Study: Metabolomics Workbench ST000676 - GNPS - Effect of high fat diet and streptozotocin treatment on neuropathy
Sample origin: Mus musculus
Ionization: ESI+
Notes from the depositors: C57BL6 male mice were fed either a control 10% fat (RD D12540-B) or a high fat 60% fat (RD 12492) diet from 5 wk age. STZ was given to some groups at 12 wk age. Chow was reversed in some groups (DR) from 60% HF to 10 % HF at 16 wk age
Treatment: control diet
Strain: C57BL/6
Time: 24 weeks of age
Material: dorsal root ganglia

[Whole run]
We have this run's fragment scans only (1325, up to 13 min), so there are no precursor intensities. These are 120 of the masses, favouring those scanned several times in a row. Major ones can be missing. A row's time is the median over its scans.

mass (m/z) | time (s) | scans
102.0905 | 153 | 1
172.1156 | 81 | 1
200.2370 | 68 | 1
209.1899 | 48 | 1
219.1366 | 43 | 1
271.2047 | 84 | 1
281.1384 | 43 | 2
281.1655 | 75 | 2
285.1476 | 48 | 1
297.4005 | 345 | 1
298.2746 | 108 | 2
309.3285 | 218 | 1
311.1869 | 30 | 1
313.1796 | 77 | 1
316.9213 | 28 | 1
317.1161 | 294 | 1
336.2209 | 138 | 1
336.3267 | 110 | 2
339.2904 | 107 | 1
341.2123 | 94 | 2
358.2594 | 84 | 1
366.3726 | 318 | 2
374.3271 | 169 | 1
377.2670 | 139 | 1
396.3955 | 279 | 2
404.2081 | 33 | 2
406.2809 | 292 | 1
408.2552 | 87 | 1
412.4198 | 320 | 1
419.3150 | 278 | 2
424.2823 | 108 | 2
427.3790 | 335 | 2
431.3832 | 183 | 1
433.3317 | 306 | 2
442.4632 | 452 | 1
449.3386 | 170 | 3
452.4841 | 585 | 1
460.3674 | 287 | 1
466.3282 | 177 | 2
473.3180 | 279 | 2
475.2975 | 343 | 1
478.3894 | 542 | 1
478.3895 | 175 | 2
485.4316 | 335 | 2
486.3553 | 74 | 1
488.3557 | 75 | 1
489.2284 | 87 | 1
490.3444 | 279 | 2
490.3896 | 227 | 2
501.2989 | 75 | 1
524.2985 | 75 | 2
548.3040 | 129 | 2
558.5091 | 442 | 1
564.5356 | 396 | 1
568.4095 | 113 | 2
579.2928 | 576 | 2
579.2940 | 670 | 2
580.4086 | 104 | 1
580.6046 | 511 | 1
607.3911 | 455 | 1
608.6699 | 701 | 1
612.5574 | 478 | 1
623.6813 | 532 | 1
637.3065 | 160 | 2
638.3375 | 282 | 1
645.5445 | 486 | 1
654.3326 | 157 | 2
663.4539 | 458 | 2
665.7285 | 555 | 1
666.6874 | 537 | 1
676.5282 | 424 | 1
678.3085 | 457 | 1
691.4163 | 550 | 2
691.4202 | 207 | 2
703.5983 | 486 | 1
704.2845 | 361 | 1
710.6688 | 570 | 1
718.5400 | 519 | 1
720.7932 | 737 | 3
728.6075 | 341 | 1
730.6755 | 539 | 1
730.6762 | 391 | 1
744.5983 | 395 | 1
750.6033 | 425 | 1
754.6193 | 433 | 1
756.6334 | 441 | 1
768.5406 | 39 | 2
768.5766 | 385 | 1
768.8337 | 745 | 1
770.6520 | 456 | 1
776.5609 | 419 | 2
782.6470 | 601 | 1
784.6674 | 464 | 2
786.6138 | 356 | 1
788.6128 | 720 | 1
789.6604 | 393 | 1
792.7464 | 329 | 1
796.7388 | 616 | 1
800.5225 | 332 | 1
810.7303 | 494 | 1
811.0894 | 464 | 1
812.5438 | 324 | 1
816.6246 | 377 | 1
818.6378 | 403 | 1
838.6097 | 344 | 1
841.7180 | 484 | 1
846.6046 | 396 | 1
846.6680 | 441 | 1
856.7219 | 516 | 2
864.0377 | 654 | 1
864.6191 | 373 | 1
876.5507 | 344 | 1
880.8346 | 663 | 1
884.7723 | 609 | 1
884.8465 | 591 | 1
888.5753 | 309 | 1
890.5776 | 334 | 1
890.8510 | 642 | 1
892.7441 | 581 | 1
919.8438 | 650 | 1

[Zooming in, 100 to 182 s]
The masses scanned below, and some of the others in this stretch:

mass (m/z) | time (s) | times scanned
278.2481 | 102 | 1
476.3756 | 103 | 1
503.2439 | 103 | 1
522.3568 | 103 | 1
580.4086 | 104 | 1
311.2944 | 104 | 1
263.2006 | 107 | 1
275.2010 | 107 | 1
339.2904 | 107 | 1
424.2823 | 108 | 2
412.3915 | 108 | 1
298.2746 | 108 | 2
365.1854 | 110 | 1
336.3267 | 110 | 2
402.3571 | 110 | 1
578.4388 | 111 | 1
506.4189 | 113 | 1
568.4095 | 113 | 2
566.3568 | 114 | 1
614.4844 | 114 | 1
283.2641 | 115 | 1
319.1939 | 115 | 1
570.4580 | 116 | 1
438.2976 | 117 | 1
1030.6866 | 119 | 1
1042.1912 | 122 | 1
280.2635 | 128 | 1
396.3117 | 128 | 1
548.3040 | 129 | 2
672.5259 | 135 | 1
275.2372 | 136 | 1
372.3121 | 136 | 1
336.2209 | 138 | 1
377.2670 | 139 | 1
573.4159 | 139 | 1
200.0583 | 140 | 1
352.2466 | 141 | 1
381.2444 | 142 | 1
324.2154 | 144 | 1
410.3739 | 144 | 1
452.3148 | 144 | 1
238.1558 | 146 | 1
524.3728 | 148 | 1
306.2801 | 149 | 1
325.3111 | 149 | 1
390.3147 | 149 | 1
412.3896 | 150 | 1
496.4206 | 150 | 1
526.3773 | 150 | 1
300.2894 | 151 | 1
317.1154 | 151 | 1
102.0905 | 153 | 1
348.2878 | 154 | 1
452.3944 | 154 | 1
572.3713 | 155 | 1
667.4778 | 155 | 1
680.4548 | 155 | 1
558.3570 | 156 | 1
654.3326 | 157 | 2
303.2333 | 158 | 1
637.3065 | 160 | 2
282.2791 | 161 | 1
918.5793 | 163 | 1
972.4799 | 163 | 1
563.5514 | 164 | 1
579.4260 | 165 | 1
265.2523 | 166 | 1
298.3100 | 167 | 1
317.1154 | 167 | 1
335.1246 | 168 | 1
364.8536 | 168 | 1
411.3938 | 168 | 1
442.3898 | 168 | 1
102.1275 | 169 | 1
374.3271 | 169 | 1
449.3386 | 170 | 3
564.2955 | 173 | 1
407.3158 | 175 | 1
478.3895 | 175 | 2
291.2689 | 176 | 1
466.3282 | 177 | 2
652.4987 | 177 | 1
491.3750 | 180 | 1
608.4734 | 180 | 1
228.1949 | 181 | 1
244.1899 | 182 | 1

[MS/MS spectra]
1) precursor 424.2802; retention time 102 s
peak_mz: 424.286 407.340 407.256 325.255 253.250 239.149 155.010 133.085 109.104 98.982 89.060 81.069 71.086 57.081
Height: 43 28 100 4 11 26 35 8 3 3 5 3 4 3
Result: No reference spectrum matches. Tentative formulas, best first: C20H43NO6P+, score 0.25. Fragments with one fitting formula: 89.060 C4H9O2+.

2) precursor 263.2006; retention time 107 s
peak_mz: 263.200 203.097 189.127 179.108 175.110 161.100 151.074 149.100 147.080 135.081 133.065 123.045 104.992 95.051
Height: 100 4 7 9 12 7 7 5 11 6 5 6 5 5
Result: The ion is C17H27O2+. A better scan would help confirm this.

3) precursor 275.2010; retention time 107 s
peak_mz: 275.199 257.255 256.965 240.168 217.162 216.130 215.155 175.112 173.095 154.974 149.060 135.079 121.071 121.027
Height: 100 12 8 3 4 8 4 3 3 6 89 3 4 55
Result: The ion is C18H27O2+. (p = 0.99).
Peak assignments:
121.027 C7H5O2+
149.060 C9H9O2+
275.199 C18H27O2+ precursor

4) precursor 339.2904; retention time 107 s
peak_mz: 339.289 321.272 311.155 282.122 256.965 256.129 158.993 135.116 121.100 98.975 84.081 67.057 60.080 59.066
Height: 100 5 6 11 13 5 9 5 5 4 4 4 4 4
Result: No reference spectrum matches. Formula: undetermined. Fragments with one fitting formula: 84.081 C5H10N+, 60.080 C3H10N+.

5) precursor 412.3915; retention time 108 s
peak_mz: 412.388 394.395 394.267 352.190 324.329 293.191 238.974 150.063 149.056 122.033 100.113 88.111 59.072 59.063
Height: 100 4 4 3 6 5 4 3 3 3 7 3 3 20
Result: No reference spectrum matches. Formula: undetermined. Fragments with one fitting formula: 100.113 C6H14N+, 88.111 C5H14N+.

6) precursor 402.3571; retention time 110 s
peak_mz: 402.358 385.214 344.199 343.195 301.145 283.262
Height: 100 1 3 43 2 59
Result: Tentative composition C23H48NO4+. A better scan would help confirm this. (p = 0.88).
Peak assignments:
283.262 C18H35O2+
402.358 C23H48NO4+ precursor

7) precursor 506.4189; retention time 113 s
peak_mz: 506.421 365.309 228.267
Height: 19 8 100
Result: Tentative composition C31H56NO4+. A better scan would help confirm this. (p = 0.71).
Peak assignments:
228.267 C15H34N+
506.421 C31H56NO4+ precursor

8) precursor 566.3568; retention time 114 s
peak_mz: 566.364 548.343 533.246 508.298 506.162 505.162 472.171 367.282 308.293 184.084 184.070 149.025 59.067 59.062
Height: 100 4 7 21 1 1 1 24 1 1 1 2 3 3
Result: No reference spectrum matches. Formula: undetermined. Precursor loses H2O to 548.343.

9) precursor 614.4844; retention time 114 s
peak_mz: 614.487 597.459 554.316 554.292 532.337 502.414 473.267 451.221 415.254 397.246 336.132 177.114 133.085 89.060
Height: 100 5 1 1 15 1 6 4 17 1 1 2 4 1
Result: C31H68NO10+; most likely C31H64O10 as [M+NH4]+. No structure assigned. (p = 0.85).
Chance of each structure for C31H64O10 [M+NH4]+:
CCCCCCCCCCCCCOCCOCCOCCOCCOCCOCCOCCOCCOCCO (0.17)
CC(C)CCCCCCCCCCOCCOCCOCCOCCOCCOCCOCCOCCOCCO (0.07)
CCCCCCCCCCCC(C)OCCOCCOCCOCCOCCOCCOCCOCCOCCO (in silico) (0.06)
not listed (0.70)
Peak assignments:
89.060 C4H9O2+
133.085 C6H13O3+
415.254 C18H39O10+
597.459 C31H65O10+ loss of NH3
614.487 C31H68NO10+ precursor

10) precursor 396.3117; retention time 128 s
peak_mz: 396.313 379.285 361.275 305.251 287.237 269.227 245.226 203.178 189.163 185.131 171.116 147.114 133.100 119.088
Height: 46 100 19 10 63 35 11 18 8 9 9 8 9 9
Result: The ion is C23H42NO4+. (p = 1.00).
Peak assignments:
133.100 C10H13+
171.116 C13H15+
185.131 C14H17+
189.163 C14H21+
203.178 C15H23+
245.226 C18H29+
269.227 C20H29+
287.237 C20H31O+
361.275 C23H37O3+ loss of H2O + NH3
379.285 C23H39O4+ loss of NH3
396.313 C23H42NO4+ precursor

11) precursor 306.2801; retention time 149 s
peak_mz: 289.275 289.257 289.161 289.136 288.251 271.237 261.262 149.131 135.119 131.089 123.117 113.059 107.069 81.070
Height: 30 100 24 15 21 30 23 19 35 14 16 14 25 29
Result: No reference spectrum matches. Formula: undetermined. Fragments with one fitting formula: 123.117 C9H15+, 81.070 C6H9+.

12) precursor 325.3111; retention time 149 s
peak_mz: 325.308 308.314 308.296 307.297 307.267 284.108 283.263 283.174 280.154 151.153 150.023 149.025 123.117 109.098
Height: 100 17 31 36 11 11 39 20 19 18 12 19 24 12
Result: Tentative composition C21H41O2+.

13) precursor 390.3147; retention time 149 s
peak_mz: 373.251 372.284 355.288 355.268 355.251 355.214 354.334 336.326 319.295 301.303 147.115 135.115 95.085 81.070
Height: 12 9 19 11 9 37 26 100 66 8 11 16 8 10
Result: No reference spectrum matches. Formula: undetermined. Fragments with one fitting formula: 81.070 C6H9+.

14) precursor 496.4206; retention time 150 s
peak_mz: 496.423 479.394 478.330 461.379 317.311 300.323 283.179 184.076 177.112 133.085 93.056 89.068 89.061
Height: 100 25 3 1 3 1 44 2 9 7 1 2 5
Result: C26H58NO7+; most likely C26H54O7 as [M+NH4]+. No structure assigned. A better scan would help confirm this. (p = 0.92).
Peak assignments:
479.394 C26H55O7+ loss of NH3
496.423 C26H58NO7+ precursor

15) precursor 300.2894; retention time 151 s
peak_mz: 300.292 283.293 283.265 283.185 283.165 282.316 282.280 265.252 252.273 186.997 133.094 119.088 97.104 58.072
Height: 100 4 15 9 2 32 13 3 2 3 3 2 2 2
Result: The ion is C18H38NO2+.

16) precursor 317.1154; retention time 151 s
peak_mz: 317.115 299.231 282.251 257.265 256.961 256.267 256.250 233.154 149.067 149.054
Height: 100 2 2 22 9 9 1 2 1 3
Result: Tentative composition C21H17O3+. May be an in-source fragment.

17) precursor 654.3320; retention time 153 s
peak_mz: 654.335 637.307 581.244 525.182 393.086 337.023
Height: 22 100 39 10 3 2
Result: Tentative composition C33H54NO8P2+. (p = 0.51).
Chance of each structure for C33H50O8P2 [M+NH4]+:
CC(C)(C)c1ccc(OP2(=O)OCC3(CO2)COP(=O)(Oc2ccc(C(C)(C)C)cc2C(C)(C)C)OC3)c(C(C)(C)C)c1 (0.38)
not listed (0.62)
Peak assignments:
525.182 C25H35O8P2+
581.244 C29H43O8P2+ loss of C4H11N
637.307 C33H51O8P2+ loss of NH3
654.335 C33H54NO8P2+ precursor

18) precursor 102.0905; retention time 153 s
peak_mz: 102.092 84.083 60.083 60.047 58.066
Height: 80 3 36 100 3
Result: Tentative composition C5H12NO+.

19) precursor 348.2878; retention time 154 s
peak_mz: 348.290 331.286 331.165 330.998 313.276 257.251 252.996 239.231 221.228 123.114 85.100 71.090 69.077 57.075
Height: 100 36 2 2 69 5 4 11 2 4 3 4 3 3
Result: Tentatively the lipid NAE 18:1 (C20H39NO2, [M+Na]+). This ion alone may not settle the call. (p = 0.69).
Peak assignments:
85.100 C6H13+
348.290 C20H39NNaO2+ precursor

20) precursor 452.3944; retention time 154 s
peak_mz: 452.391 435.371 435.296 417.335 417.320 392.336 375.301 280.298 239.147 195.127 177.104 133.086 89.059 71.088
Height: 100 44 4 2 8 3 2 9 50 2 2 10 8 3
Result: [M+NH4]+ of C24H50O6; a weak lead is CCCCCCCCCCCCCCOCCOCCOCCOCCOCCO or something close to it. (p = 0.51).
Chance of each structure for C24H50O6 [M+NH4]+:
CCCCCCCCCCCCCCOCCOCCOCCOCCOCCO (0.43)
CCCCCCCCCCCCC(C)OCCOCCOCCOCCOCCO (in silico) (0.05)
not listed (0.52)
Peak assignments:
239.147 C10H23O6+
392.336 C21H46NO5+ loss of C3H8O
435.371 C24H51O6+ loss of NH3
452.391 C24H54NO6+ precursor

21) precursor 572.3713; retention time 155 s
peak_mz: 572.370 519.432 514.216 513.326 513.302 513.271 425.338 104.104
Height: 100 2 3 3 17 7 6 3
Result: The ion is C28H56NNaO7P+. A better scan would help confirm this.

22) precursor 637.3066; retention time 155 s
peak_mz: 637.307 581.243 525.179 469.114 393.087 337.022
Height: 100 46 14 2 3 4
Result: Tentative composition C33H51O8P2+. This ion alone may not settle the call. (p = 0.71).
Peak assignments:
393.087 C15H23O8P2+
469.114 C21H27O8P2+
525.179 C25H35O8P2+
581.243 C29H43O8P2+ loss of C4H8
637.307 C33H51O8P2+ precursor

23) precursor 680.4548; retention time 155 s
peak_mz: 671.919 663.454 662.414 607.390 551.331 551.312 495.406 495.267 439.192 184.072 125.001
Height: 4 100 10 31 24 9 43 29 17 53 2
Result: Tentative composition C34H67NO10P+. A better scan would help confirm this. (p = 0.57).
Peak assignments:
184.072 C5H15NO4P+
495.267 C23H44O9P+
495.406 C30H55O5+
551.331 C27H52O9P+

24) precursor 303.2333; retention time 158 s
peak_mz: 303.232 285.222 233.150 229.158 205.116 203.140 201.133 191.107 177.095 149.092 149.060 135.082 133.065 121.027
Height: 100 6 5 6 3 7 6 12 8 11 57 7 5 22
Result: Tentative composition C20H31O2+. A better scan would help confirm this. (p = 0.84).
Peak assignments:
121.027 C7H5O2+
133.065 C9H9O+
149.060 C9H9O2+
191.107 C12H15O2+
229.158 C16H21O+ loss of C4H10O
285.222 C20H29O+ loss of H2O
303.232 C20H31O2+ precursor

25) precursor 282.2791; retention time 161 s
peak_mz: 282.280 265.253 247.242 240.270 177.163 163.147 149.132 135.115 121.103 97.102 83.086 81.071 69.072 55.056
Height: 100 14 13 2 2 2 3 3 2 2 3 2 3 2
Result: Tentatively the lipid FA 18:1 amide (C18H35NO, [M+H]+). (p = 0.54).
Peak assignments:
83.086 C6H11+
97.102 C7H13+
149.132 C11H17+
240.270 C16H34N+ loss of C2H2O
247.242 C18H31+ loss of H2O + NH3
265.253 C18H33O+ loss of NH3
282.280 C18H36NO+ precursor

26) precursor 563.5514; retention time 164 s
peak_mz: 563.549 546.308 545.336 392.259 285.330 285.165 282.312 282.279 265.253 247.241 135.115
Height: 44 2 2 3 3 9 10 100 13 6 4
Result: Comes out with scan 25, and together they fit one molecule, C18H35NO, as [M+H]+ there and [2M+H]+ here. That would make the ion C36H71N2O2+.
Peak assignments:
247.241 C18H31+
265.253 C18H33O+
282.279 C18H36NO+
563.549 C36H71N2O2+ precursor

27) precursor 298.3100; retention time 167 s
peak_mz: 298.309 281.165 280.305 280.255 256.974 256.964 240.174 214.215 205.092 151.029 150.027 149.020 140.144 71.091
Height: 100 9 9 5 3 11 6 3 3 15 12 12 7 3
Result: Tentative composition C19H40NO+.

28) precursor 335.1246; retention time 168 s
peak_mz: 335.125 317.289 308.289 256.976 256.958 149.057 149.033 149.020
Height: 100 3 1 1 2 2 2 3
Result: Tentative composition C19H20NaO4+. A better scan would help confirm this.

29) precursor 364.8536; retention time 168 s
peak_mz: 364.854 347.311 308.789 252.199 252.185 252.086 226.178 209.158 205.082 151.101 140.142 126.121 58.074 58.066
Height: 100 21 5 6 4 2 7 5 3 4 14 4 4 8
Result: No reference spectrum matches. Formula: undetermined. Precursor loses C4H8 to 308.789. Fragments with one fitting formula: 140.142 C9H18N+, 58.066 C3H8N+.

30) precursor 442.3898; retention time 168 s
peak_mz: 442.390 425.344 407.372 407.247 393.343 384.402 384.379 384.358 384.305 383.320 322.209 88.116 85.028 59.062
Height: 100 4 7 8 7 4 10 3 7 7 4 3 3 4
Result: Tentative composition C26H52NO4+.

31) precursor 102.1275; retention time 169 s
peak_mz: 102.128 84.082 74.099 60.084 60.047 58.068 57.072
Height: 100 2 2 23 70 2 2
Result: Tentative composition C6H16N+.

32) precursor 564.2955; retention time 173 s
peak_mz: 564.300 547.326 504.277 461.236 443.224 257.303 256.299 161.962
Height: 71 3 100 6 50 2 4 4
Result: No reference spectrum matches. Tentative formulas, best first: C33H42NO7+, score 0.23.

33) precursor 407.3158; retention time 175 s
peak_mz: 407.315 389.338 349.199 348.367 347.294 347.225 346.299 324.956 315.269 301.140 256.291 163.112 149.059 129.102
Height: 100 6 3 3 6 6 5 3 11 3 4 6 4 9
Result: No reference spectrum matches. Formula: undetermined. Precursor loses C2H4O2 to 347.294.

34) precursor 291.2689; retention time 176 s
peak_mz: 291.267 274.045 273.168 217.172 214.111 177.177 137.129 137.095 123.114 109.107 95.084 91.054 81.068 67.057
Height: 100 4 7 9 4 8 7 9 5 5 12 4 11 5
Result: The ion is C20H35O+.

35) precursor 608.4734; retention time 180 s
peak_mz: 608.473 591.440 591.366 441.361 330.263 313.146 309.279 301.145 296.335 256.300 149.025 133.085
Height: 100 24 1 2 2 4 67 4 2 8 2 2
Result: C32H66NO9+; most likely C32H62O9 as [M+NH4]+. No structure assigned. (p = 0.97).
Chance of each structure for C32H62O9 [M+NH4]+:
CCCCCCCCC=CCCCCCCCC(=O)OCCOCCOCCOCCOCCOCCOCCO (in silico) (0.16)
not listed (0.84)
Peak assignments:
256.300 C17H38N+
309.279 C20H37O2+
608.473 C32H66NO9+ precursor

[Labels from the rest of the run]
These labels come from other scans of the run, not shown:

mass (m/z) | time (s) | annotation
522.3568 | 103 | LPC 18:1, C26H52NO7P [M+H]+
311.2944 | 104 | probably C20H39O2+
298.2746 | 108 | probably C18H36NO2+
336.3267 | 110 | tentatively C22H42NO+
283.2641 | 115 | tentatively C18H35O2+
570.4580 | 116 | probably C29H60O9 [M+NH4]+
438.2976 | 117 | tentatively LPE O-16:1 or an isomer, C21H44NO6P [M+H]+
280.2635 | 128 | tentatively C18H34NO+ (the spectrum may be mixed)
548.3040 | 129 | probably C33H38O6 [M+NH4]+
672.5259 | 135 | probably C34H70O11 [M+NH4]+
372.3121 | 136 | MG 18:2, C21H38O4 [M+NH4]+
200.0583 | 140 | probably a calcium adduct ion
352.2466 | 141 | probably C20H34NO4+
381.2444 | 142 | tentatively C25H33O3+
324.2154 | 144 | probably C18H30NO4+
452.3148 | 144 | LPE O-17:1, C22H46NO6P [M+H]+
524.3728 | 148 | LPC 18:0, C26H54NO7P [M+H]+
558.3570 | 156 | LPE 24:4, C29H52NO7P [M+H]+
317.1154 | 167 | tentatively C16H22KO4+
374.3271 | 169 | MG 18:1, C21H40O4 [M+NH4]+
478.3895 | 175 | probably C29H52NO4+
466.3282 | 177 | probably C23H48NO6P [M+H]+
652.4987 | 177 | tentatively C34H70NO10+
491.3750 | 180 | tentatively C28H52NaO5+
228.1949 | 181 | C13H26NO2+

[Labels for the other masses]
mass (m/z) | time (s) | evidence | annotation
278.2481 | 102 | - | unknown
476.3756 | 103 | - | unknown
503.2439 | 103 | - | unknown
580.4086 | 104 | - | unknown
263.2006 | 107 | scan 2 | probably C17H27O2+
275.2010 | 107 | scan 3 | C18H27O2+
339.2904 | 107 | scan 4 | unknown
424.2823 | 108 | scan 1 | unknown
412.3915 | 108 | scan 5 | unknown
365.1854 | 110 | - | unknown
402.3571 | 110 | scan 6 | tentatively C23H48NO4+
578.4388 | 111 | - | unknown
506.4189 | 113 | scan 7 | tentatively C31H56NO4+
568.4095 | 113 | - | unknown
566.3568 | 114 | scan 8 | unknown
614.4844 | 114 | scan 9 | probably C31H64O10 [M+NH4]+
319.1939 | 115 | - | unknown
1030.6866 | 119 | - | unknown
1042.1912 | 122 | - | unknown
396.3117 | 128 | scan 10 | C23H42NO4+
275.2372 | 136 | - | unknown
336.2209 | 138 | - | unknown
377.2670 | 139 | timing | probably [M+Na]+ of the molecule that gives 372.3121 (MG 18:2)
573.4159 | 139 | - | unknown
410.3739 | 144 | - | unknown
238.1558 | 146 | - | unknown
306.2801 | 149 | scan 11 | unknown
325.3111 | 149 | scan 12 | tentatively C21H41O2+
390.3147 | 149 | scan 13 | unknown
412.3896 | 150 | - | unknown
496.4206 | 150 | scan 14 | probably C26H54O7 [M+NH4]+
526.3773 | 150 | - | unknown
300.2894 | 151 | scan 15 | probably C18H38NO2+
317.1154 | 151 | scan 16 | tentatively C21H17O3+
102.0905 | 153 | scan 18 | tentatively C5H12NO+
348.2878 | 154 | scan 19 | tentatively NAE 18:1, C20H39NO2 [M+Na]+
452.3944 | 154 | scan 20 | tentatively CCCCCCCCCCCCCCOCCOCCOCCOCCOCCO or an isomer, C24H50O6 [M+NH4]+, usually a lab contaminant
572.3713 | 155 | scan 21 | probably C28H56NNaO7P+
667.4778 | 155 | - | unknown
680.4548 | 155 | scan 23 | tentatively C34H67NO10P+
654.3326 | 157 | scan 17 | tentatively C33H54NO8P2+
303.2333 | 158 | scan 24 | tentatively C20H31O2+
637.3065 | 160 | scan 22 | tentatively C33H51O8P2+
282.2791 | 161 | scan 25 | tentatively FA 18:1 amide, C18H35NO [M+H]+, usually a lab contaminant
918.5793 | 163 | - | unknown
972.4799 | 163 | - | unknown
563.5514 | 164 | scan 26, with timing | probably [2M+H]+ of the molecule that gives 282.2791 (tentatively FA 18:1 amide), usually a lab contaminant
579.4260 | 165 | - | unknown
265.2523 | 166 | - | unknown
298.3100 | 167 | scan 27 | tentatively C19H40NO+
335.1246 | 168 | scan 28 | tentatively C19H20NaO4+
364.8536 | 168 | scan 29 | unknown
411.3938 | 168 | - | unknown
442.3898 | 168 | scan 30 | tentatively C26H52NO4+
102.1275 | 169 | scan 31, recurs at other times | tentatively C6H16N+ (perhaps background, or a peak's tail)
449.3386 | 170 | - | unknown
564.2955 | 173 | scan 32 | unknown
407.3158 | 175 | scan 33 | unknown
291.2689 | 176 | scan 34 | probably C20H35O+
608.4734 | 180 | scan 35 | probably C32H62O9 [M+NH4]+
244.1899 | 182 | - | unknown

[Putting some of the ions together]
- At 136 s, 2 masses probably come from one molecule, MG 18:2 (C21H38O4): 372.3121 [M+NH4]+ and 377.2670 [M+Na]+.
- At 161 s, 2 masses probably come from one molecule, tentatively FA 18:1 amide (C18H35NO), usually a lab contaminant: 282.2791 [M+H]+ and 563.5514 [2M+H]+.